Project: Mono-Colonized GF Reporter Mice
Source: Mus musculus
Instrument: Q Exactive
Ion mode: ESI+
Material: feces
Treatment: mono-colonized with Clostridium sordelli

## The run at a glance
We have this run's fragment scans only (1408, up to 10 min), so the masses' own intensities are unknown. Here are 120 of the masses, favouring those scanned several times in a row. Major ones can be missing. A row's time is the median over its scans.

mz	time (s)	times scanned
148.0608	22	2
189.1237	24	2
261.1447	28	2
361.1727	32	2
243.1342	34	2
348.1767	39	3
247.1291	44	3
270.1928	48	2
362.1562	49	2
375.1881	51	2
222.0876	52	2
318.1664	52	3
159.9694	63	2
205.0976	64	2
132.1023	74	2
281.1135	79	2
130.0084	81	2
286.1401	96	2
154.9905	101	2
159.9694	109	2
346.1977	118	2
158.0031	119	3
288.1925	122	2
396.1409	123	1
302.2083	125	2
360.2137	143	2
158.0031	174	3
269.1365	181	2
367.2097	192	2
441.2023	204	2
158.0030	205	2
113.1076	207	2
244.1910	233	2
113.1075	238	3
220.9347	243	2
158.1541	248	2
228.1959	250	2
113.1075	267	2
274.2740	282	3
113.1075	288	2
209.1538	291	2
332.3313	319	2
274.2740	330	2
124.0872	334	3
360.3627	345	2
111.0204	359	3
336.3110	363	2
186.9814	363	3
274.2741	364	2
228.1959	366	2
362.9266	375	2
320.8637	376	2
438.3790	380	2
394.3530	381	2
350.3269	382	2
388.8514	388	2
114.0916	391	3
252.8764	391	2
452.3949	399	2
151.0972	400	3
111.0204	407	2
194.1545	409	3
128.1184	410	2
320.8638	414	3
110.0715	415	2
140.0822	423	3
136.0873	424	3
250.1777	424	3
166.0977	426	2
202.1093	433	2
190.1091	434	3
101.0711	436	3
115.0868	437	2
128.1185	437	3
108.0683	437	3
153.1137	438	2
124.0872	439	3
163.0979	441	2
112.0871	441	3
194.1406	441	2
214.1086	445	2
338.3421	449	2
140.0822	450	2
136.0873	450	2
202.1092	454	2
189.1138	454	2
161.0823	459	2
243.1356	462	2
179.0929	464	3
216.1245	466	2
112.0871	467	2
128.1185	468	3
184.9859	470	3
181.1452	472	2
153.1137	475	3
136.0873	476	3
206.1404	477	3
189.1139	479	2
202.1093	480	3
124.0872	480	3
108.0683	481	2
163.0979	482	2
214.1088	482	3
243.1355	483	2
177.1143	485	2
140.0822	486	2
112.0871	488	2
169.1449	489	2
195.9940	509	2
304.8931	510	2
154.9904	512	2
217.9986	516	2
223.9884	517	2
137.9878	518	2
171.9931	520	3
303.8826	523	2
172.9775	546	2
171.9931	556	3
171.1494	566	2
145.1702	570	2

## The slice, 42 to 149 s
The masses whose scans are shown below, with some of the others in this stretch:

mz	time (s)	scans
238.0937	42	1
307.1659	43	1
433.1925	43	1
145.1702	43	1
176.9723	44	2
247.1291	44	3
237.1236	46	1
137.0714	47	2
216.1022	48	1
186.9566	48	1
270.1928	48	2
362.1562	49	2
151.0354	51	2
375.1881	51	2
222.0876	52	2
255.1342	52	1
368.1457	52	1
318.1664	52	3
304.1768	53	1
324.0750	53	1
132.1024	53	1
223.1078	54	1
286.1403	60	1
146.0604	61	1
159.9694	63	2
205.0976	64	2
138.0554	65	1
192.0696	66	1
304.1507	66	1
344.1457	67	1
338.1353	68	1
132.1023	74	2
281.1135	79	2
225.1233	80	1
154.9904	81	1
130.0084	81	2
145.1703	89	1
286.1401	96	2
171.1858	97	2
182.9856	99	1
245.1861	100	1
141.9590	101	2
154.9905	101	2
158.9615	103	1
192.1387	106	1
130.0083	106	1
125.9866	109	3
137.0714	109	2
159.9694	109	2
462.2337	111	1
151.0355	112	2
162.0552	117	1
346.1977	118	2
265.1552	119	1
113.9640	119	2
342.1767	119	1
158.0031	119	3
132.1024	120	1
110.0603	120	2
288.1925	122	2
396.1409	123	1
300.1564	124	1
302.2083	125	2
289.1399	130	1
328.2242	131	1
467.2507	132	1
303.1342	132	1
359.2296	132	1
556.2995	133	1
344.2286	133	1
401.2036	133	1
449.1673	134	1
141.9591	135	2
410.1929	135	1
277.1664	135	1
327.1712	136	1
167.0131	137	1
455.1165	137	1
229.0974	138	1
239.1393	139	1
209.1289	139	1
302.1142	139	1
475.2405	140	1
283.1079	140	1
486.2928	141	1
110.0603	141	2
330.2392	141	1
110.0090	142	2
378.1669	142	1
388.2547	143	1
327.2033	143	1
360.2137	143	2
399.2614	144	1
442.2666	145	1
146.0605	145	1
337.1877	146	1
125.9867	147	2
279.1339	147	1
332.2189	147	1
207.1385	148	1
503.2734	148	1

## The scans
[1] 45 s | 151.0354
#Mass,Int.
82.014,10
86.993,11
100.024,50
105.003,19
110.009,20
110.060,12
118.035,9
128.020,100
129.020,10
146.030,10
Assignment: Likely magnesium adduct ion: MgC5H7N2O2+.

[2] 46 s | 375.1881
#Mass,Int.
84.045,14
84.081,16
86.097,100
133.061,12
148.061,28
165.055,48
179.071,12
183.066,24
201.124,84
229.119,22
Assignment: Tentatively Leu-Asn-Glu, CC(C)CC(N)C(=O)NC(CC(N)=O)C(=O)NC(CCC(=O)O)C(=O)O or a related isomer (C15H26N4O7, [M+H]+).
Fragment ions:
- 84.045 C4H6NO+
- 84.081 C5H10N+
- 86.097 C5H12N+
- 133.061 C4H9N2O3+
- 148.061 C5H10NO4+
- 165.055 C9H9O3+
- 179.071 C10H11O3+
- 183.066 C9H11O4+
- 201.124 C9H17N2O3+
- 229.119 C10H17N2O4+

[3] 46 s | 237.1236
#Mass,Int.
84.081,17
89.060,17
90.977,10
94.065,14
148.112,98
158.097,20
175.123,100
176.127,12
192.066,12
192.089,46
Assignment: Best ion formula, uncertain: C12H17N2O3+.
Fragment ions:
- 84.081 C5H10N+
- 94.065 C6H8N+
- 148.112 C10H14N+ (loss of C2H3NO3)
- 158.097 C11H12N+ (loss of CH5NO3)
- 175.123 C11H15N2+ (loss of CH2O3)
- 192.066 C10H10NO3+ (loss of C2H7N)
Structure candidates for C12H18N2O4 [M+H-H2O]+, most likely first:
- pyrraline, NC(CCCCn1c(C=O)ccc1CO)C(=O)O 23%
- not listed 77%

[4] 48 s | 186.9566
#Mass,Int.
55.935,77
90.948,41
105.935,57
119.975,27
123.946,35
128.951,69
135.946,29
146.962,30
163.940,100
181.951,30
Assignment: Reads as inorganic or metal-containing ion.

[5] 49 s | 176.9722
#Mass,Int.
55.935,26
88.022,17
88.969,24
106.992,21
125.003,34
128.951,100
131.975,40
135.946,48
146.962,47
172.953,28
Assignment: Reads as inorganic or metal-containing ion.

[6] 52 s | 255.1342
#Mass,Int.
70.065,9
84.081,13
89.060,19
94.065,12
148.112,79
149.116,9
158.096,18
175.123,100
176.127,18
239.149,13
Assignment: [M+H]+ of C12H18N2O4; best candidate, uncertain: pyrraline, NC(CCCCn1c(C=O)ccc1CO)C(=O)O. Class: Carboxylic acids and derivatives.
Fragment ions:
- 70.065 C4H8N+
- 84.081 C5H10N+
- 89.060 C4H9O2+
- 94.065 C6H8N+
- 148.112 C10H14N+
- 158.096 C11H12N+
- 175.123 C11H15N2+ (loss of CH4O4)
Structure candidates for C12H18N2O4 [M+H]+, most likely first:
- pyrraline, NC(CCCCn1c(C=O)ccc1CO)C(=O)O 55%
- not listed 45%

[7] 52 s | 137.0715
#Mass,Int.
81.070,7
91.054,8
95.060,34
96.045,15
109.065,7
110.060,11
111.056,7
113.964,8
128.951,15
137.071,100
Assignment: Best ion formula, uncertain: C7H9N2O+. This scan alone may not settle the call.
Fragment ions:
- 81.070 C6H9+ (loss of CN2O)
- 95.060 C5H7N2+ (loss of C2H2O)
- 96.045 C5H6NO+ (loss of C2H3N)
- 110.060 C6H8NO+ (loss of HCN)
- 111.056 C5H7N2O+ (loss of C2H2)
- 137.071 C7H9N2O+ precursor

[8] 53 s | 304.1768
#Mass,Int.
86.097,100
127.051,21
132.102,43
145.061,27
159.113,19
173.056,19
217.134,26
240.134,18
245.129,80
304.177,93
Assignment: Tentatively N=C(N)NCCCC1NC(=O)C(Cc2ccccc2)NC1=O or a related isomer (C15H21N5O2, [M+H]+).
Fragment ions:
- 86.097 C5H12N+
- 127.051 C5H7N2O2+
- 132.102 C6H14NO2+
- 159.113 C7H15N2O2+
- 217.134 C13H17N2O+ (loss of C2H5N3O)
- 245.129 C14H17N2O2+ (loss of CH5N3)
- 304.177 C15H22N5O2+ precursor

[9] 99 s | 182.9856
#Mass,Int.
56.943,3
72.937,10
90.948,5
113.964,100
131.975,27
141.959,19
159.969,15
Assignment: Reads as inorganic or metal-containing ion.

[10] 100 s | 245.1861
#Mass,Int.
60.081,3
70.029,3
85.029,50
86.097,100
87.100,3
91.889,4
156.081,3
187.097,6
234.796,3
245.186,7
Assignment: Tentatively Leucylleucine, CC(C)CC(N)C(=O)NC(CC(C)C)C(=O)O or a related isomer (C12H24N2O3, [M+H]+).
Fragment ions:
- 85.029 C4H5O2+
- 86.097 C5H12N+
- 245.186 C12H25N2O3+ precursor

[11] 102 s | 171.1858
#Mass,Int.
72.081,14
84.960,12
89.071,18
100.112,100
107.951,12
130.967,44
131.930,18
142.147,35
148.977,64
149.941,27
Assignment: Ion formula C10H23N2+; adduct and structure open. This scan alone may not settle the call. Some main peaks are unassigned, so the spectrum may be mixed.

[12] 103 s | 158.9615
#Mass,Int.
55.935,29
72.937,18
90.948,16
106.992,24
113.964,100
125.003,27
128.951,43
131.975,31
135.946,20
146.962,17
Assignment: Reads as salt cluster ion.

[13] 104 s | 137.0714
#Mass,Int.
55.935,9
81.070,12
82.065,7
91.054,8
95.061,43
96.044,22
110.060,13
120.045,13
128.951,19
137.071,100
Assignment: Ion formula C7H9N2O+; adduct and structure open. This scan alone may not settle the call.
Fragment ions:
- 81.070 C6H9+ (loss of CN2O)
- 82.065 C5H8N+ (loss of C2HNO)
- 95.061 C5H7N2+ (loss of C2H2O)
- 96.044 C5H6NO+ (loss of C2H3N)
- 110.060 C6H8NO+ (loss of HCN)
- 120.045 C7H6NO+ (loss of NH3)
- 137.071 C7H9N2O+ precursor

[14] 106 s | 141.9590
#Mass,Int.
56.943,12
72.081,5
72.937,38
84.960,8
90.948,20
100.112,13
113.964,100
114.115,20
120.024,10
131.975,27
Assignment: Reads as inorganic or metal-containing ion.

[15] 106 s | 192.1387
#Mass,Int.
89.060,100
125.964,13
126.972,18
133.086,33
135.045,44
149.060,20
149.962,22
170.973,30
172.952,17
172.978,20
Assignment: Unassigned.

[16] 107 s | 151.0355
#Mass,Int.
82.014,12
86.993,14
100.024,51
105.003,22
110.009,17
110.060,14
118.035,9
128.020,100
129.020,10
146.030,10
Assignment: Likely magnesium adduct ion: MgC5H7N2O2+.

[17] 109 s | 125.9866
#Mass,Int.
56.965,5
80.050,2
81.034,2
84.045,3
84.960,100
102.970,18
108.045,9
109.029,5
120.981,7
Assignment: Likely calcium adduct ion: CaC3H4NO2+.

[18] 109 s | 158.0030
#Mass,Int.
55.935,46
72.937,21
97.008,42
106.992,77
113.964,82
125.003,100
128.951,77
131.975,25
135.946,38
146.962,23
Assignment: Likely iron adduct ion: FeC5H10O2+. This scan alone may not settle the call.

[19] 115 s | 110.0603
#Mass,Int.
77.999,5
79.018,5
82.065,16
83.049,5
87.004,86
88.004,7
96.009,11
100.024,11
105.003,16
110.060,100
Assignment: Ion formula C6H8NO+; adduct and structure open. This scan alone may not settle the call. Some main peaks are unassigned, so the spectrum may be mixed.

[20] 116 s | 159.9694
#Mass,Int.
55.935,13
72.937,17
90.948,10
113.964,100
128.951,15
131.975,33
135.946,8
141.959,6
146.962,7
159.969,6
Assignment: Reads as inorganic or metal-containing ion.

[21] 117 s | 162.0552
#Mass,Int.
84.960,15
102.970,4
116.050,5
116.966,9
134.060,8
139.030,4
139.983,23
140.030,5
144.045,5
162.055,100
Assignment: Likely magnesium adduct ion: MgC3H12N3OS+.

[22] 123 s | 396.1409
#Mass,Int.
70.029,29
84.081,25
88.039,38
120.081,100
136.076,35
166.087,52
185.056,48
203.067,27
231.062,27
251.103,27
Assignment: Ion C17H22N3O8+, likely [M+H]+ of C17H21N3O8; structure open.
Fragment ions:
- 70.029 C3H4NO+
- 84.081 C5H10N+
- 88.039 C3H6NO2+
- 120.081 C8H10N+
- 136.076 C8H10NO+
- 166.087 C9H12NO2+
- 185.056 C7H9N2O4+
- 203.067 C7H11N2O5+
- 231.062 C8H11N2O6+
- 251.103 C12H15N2O4+
Structure candidates for C17H21N3O8 [M+H]+, most likely first:
- NC(CC(=O)NC(CC(=O)O)C(=O)NC(Cc1ccccc1)C(=O)O)C(=O)O 20%
- Asp-Asp-Phe, NC(CC(=O)O)C(=O)NC(CC(=O)O)C(=O)NC(Cc1ccccc1)C(=O)O 16%
- not listed 64%

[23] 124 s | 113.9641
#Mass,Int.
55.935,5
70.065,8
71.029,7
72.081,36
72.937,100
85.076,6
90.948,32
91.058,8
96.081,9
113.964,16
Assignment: Likely iron adduct ion: FeC2H4NO+.

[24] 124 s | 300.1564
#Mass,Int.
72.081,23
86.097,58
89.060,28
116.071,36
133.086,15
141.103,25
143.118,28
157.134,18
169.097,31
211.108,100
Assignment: Ion C13H22N3O5+, likely [M+H]+ of C13H21N3O5; structure open. Class: Carboxylic acids and derivatives.
Fragment ions:
- 72.081 C4H10N+
- 86.097 C5H12N+
- 89.060 C4H9O2+
- 116.071 C5H10NO2+
- 133.086 C6H13O3+
- 141.103 C7H13N2O+
- 143.118 C7H15N2O+
- 157.134 C8H17N2O+
- 169.097 C8H13N2O2+
- 211.108 C10H15N2O3+ (loss of C3H7NO2)

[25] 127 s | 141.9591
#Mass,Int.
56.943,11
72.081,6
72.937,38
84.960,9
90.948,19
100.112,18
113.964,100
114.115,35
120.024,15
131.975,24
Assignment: Reads as inorganic or metal-containing ion.

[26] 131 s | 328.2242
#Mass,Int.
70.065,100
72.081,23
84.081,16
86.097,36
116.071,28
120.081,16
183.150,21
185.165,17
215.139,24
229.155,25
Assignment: Ion C16H30N3O4+, likely [M+H]+ of C16H29N3O4; structure open.
Fragment ions:
- 70.065 C4H8N+
- 72.081 C4H10N+
- 84.081 C5H10N+
- 86.097 C5H12N+
- 116.071 C5H10NO2+
- 120.081 C8H10N+
- 183.150 C10H19N2O+
- 185.165 C10H21N2O+
- 215.139 C10H19N2O3+
- 229.155 C11H21N2O3+ (loss of C5H9NO)
Structure candidates for C16H29N3O4 [M+H]+, most likely first:
- Ile-Val-Pro, CCC(C)C(N)C(=O)NC(C(=O)N1CCCC1C(=O)O)C(C)C 9%
- Ile-Pro-Val, CCC(C)C(N)C(=O)N1CCCC1C(=O)NC(C(=O)O)C(C)C 7%
- Val-Ile-Pro, CCC(C)C(NC(=O)C(N)C(C)C)C(=O)N1CCCC1C(=O)O 3%
- not listed 81%

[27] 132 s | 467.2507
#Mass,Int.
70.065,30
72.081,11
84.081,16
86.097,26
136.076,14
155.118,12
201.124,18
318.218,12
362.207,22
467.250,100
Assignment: Best ion formula, uncertain: C22H35N4O7+. This scan alone may not settle the call.
Fragment ions:
- 70.065 C4H8N+
- 72.081 C4H10N+
- 84.081 C5H10N+
- 86.097 C5H12N+
- 136.076 C8H10NO+
- 155.118 C8H15N2O+
- 201.124 C9H17N2O3+
- 318.218 C18H28N3O2+
- 362.207 C19H28N3O4+
- 467.250 C22H35N4O7+ precursor

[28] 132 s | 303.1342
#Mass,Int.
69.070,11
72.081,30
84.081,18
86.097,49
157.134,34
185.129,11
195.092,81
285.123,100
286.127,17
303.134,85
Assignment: [M+H]+ of C16H18N2O4; best candidate, uncertain: Aspergillspin B, OCC(O)C(O)CC(O)c1nccc2c1[nH]c1ccccc12.
Fragment ions:
- 69.070 C5H9+
- 72.081 C4H10N+
- 84.081 C5H10N+
- 86.097 C5H12N+
- 195.092 C13H11N2+
- 285.123 C16H17N2O3+ (loss of H2O)
- 303.134 C16H19N2O4+ precursor
Structure candidates for C16H18N2O4 [M+H]+, most likely first:
- Aspergillspin B, OCC(O)C(O)CC(O)c1nccc2c1[nH]c1ccccc12 61%
- not listed 39%

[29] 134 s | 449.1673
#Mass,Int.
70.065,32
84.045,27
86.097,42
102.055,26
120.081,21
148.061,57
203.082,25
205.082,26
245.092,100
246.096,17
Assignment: Best ion formula, uncertain: C20H25N4O8+.
Fragment ions:
- 70.065 C4H8N+
- 84.045 C4H6NO+
- 86.097 C5H12N+
- 102.055 C4H8NO2+
- 120.081 C8H10N+
- 148.061 C5H10NO4+
- 203.082 C11H11N2O2+
- 205.082 C7H13N2O5+
- 245.092 C13H13N2O3+

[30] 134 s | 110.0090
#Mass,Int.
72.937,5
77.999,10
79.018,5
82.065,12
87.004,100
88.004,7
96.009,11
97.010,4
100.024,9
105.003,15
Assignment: Likely magnesium adduct ion: MgC3H4NO2+.

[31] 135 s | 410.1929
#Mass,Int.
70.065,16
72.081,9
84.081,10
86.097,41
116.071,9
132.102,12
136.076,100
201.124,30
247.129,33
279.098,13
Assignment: Tentatively Tyr-Asp-Leu, CC(C)CC(NC(=O)C(CC(=O)O)NC(=O)C(N)Cc1ccc(O)cc1)C(=O)O or a related isomer (C19H27N3O7, [M+H]+).
Fragment ions:
- 70.065 C4H8N+
- 72.081 C4H10N+
- 84.081 C5H10N+
- 86.097 C5H12N+
- 116.071 C5H10NO2+
- 132.102 C6H14NO2+
- 136.076 C8H10NO+
- 201.124 C9H17N2O3+
- 247.129 C10H19N2O5+
- 279.098 C13H15N2O5+
Structure candidates for C19H27N3O7 [M+H]+, most likely first:
- Tyr-Asp-Leu, CC(C)CC(NC(=O)C(CC(=O)O)NC(=O)C(N)Cc1ccc(O)cc1)C(=O)O 6%
- Tyr-Asp-Ile, CCC(C)C(NC(=O)C(CC(=O)O)NC(=O)C(N)Cc1ccc(O)cc1)C(=O)O 4%
- not listed 90%

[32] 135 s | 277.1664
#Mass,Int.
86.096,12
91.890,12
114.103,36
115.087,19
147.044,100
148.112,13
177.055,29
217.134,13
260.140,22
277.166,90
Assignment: [M+H]+ of C14H20N4O2; probably Coumaroyl agmatine, NC(N)=NCCCCNC(=O)C=Cc1ccc(O)cc1 or a near isomer.
Fragment ions:
- 86.096 C5H12N+
- 114.103 C5H12N3+
- 115.087 C5H11N2O+
- 147.044 C9H7O2+
- 148.112 C10H14N+
- 217.134 C13H17N2O+ (loss of CH4N2O)
- 260.140 C14H18N3O2+ (loss of NH3)
- 277.166 C14H21N4O2+ precursor
Structure candidates for C14H20N4O2 [M+H]+, most likely first:
- Coumaroyl agmatine, NC(N)=NCCCCNC(=O)C=Cc1ccc(O)cc1 48%
- not listed 52%

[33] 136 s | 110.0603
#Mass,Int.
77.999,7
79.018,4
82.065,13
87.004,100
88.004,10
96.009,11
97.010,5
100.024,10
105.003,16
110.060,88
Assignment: Ion formula C6H8NO+; adduct and structure open. This scan alone may not settle the call. Some main peaks are unassigned, so the spectrum may be mixed.

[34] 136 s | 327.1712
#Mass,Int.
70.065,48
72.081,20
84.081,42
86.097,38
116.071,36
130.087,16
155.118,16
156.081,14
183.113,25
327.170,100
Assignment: Ranked ion formulas (unconfirmed): C19H23N2O3+, score 0.62. If right, neutral C19H22N2O3, [M+H]+. Assuming C19H23N2O3+: assigned ions: 183.113 C9H15N2O2+, 156.081 C11H10N+, 155.118 C8H15N2O+, 130.087 C6H12NO2+, 116.071 C5H10NO2+, 86.097 C5H12N+, 84.081 C5H10N+, 72.081 C4H10N+, 70.065 C4H8N+.

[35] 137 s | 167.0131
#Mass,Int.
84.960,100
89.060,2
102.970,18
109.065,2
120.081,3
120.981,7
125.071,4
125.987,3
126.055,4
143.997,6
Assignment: Reads as inorganic or metal-containing ion.

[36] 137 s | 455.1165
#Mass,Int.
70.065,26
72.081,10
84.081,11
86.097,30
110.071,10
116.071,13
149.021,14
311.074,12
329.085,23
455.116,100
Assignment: Small ions: 116.071 C5H10NO2+, 86.097 C5H12N+, 84.081 C5H10N+, 72.081 C4H10N+, 70.065 C4H8N+. Often a marker: 86.097 (leucine or isoleucine immonium), 84.081 (lysine or pipecolate immonium), 70.065 (proline immonium); isomers are possible.

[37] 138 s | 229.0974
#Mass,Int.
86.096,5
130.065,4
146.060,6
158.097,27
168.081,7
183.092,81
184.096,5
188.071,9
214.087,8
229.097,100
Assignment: [M+H]+ of C13H12N2O2; best candidate, uncertain: CC1=NC(C(=O)O)Cc2c1[nH]c1ccccc21.
Fragment ions:
- 130.065 C9H8N+ (loss of C4H5NO2)
- 146.060 C9H8NO+ (loss of C4H5NO)
- 158.097 C11H12N+ (loss of C2HNO2)
- 168.081 C12H10N+ (loss of CH3NO2)
- 183.092 C12H11N2+ (loss of CH2O2)
- 188.071 C11H10NO2+ (loss of C2H3N)
- 229.097 C13H13N2O2+ precursor
Structure candidates for C13H12N2O2 [M+H]+, most likely first:
- CC1=NC(C(=O)O)Cc2c1[nH]c1ccccc21 56%
- not listed 44%

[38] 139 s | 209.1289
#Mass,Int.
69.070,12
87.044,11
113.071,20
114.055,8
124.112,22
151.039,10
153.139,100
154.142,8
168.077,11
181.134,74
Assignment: Best ion formula, uncertain: C11H17N2O2+.
Fragment ions:
- 69.070 C5H9+
- 87.044 C4H7O2+
- 113.071 C5H9N2O+ (loss of C6H8O)
- 114.055 C5H8NO2+ (loss of C6H9N)
- 124.112 C8H14N+ (loss of C3H3NO2)
- 153.139 C9H17N2+ (loss of C2O2)
- 181.134 C10H17N2O+ (loss of CO)

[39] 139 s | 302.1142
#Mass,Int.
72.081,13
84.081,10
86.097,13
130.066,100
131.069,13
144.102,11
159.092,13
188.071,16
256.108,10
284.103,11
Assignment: Best ion formula, uncertain: C15H16N3O4+. This scan alone may not settle the call.
Fragment ions:
- 72.081 C4H10N+
- 84.081 C5H10N+
- 130.066 C9H8N+
- 159.092 C10H11N2+
- 188.071 C11H10NO2+
- 256.108 C14H14N3O2+ (loss of CH2O2)
- 284.103 C15H14N3O3+ (loss of H2O)

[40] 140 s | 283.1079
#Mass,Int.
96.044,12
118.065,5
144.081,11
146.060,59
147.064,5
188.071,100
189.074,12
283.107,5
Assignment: Ion formula C16H15N2O3+; adduct and structure open. This scan alone may not settle the call.
Fragment ions:
- 96.044 C5H6NO+
- 118.065 C8H8N+
- 144.081 C10H10N+
- 146.060 C9H8NO+
- 188.071 C11H10NO2+ (loss of C5H5NO)
- 283.107 C16H15N2O3+ precursor
Structure candidates for C16H15N2O3 [M]+, most likely first:
- O=C(O)C(Cc1c[nH]c2ccccc12)[n+]1cccc(O)c1 (in silico) 18%
- not listed 82%

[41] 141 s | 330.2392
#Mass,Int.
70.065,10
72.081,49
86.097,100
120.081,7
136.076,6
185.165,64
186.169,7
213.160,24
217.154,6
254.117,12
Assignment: Ion C16H32N3O4+, likely [M+H]+ of C16H31N3O4; structure open.
Fragment ions:
- 70.065 C4H8N+
- 72.081 C4H10N+
- 86.097 C5H12N+
- 120.081 C8H10N+
- 136.076 C8H10NO+
- 185.165 C10H21N2O+
- 213.160 C11H21N2O2+
- 217.154 C10H21N2O3+
Structure candidates for C16H31N3O4 [M+H]+, most likely first:
- Leu-Val-Val, CC(C)CC(N)C(=O)NC(C(=O)NC(C(=O)O)C(C)C)C(C)C 11%
- Ile-Val-Val, CCC(C)C(N)C(=O)NC(C(=O)NC(C(=O)O)C(C)C)C(C)C 5%
- Val-Ile-Val, CCC(C)C(NC(=O)C(N)C(C)C)C(=O)NC(C(=O)O)C(C)C 5%
- Val-Leu-Val, CC(C)CC(NC(=O)C(N)C(C)C)C(=O)NC(C(=O)O)C(C)C 3%
- not listed 76%

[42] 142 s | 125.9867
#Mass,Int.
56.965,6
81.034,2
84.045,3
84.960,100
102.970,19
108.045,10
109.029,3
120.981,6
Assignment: Likely calcium adduct ion: CaC3H4NO2+.

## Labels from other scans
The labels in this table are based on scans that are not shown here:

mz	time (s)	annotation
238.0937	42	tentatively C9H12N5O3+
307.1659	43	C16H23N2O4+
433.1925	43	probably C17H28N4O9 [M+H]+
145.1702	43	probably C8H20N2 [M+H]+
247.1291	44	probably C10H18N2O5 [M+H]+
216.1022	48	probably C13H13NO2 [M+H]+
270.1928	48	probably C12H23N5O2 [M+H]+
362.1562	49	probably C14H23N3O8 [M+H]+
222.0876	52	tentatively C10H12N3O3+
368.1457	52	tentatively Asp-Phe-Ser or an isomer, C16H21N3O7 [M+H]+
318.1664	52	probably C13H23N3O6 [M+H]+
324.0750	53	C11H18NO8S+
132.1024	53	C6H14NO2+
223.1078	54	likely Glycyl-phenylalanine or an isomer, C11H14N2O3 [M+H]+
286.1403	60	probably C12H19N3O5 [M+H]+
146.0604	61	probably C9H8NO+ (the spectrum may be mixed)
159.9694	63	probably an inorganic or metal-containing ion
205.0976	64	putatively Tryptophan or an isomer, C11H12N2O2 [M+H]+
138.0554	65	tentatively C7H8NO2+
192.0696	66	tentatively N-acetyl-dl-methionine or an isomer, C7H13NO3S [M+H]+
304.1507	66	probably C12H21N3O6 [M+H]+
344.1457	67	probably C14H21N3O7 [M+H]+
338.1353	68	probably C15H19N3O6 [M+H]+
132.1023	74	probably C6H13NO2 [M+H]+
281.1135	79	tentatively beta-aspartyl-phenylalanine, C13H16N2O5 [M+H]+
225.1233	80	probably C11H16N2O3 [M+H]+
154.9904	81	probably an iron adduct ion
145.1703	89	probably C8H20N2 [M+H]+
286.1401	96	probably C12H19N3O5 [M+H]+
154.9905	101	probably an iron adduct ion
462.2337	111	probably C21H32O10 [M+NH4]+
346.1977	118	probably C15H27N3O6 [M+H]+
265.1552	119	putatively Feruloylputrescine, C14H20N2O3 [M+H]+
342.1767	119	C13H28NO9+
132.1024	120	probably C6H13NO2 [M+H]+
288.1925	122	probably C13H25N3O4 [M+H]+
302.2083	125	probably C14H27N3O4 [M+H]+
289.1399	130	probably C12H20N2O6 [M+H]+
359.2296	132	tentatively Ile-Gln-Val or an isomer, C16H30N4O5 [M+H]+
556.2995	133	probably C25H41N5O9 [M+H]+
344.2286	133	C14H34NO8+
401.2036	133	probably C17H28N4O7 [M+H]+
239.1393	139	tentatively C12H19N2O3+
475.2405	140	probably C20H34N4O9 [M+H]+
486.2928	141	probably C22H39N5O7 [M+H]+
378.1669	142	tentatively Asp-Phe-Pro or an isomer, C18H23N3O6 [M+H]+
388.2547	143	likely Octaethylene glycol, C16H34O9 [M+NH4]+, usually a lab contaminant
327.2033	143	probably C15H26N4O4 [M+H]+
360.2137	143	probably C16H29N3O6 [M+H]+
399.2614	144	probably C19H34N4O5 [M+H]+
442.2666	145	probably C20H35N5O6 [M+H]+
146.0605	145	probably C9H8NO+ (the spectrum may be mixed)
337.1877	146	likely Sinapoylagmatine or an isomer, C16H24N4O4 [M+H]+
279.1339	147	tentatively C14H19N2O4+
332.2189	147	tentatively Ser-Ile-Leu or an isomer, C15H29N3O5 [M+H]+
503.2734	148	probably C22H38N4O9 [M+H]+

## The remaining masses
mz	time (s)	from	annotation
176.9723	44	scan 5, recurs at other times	probably an inorganic or metal-containing ion (perhaps background, or a peak's tail)
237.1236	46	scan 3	tentatively C12H17N2O3+
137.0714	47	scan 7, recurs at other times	tentatively C7H9N2O+ (perhaps background, or a peak's tail)
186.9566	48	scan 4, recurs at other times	probably an inorganic or metal-containing ion (perhaps background, or a peak's tail)
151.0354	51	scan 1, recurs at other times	probably a magnesium adduct ion (perhaps background, or a peak's tail)
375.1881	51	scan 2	tentatively Leu-Asn-Glu or an isomer, C15H26N4O7 [M+H]+
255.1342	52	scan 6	tentatively pyrraline, C12H18N2O4 [M+H]+
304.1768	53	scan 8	tentatively N=C(N)NCCCC1NC(=O)C(Cc2ccccc2)NC1=O or an isomer, C15H21N5O2 [M+H]+
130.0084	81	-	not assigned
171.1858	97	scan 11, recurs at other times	probably C10H23N2+ (the spectrum may be mixed) (perhaps background, or a peak's tail)
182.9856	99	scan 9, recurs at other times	probably an inorganic or metal-containing ion (perhaps background, or a peak's tail)
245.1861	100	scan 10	tentatively Leucylleucine or an isomer, C12H24N2O3 [M+H]+
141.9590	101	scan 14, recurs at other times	probably an inorganic or metal-containing ion (perhaps background, or a peak's tail)
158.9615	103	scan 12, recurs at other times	probably a salt cluster ion (perhaps background, or a peak's tail)
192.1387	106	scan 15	not assigned
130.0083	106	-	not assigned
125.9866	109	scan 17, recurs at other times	probably a calcium adduct ion (perhaps background, or a peak's tail)
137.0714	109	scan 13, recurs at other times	probably C7H9N2O+ (perhaps background, or a peak's tail)
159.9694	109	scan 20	probably an inorganic or metal-containing ion
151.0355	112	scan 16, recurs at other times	probably a magnesium adduct ion (perhaps background, or a peak's tail)
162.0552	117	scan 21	probably a magnesium adduct ion
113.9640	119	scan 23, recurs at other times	probably an iron adduct ion (perhaps background, or a peak's tail)
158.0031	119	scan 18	probably an iron adduct ion
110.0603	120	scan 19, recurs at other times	probably C6H8NO+ (the spectrum may be mixed) (perhaps background, or a peak's tail)
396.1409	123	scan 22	probably C17H21N3O8 [M+H]+
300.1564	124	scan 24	probably C13H21N3O5 [M+H]+
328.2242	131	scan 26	probably C16H29N3O4 [M+H]+
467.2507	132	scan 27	tentatively C22H35N4O7+
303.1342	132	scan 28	tentatively Aspergillspin B, C16H18N2O4 [M+H]+
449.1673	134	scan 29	tentatively C20H25N4O8+
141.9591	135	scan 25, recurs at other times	probably an inorganic or metal-containing ion (perhaps background, or a peak's tail)
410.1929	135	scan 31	tentatively Tyr-Asp-Leu or an isomer, C19H27N3O7 [M+H]+
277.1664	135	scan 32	likely Coumaroyl agmatine or an isomer, C14H20N4O2 [M+H]+
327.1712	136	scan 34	not assigned
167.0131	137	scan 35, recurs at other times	probably an inorganic or metal-containing ion (perhaps background, or a peak's tail)
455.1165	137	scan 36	not assigned
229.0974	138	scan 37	tentatively CC1=NC(C(=O)O)Cc2c1[nH]c1ccccc21, C13H12N2O2 [M+H]+
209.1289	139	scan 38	tentatively C11H17N2O2+
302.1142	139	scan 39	tentatively C15H16N3O4+
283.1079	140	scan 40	probably C16H15N2O3+
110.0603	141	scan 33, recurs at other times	probably C6H8NO+ (the spectrum may be mixed) (perhaps background, or a peak's tail)
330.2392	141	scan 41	probably C16H31N3O4 [M+H]+
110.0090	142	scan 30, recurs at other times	probably a magnesium adduct ion (perhaps background, or a peak's tail)
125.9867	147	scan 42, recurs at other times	probably a calcium adduct ion (perhaps background, or a peak's tail)
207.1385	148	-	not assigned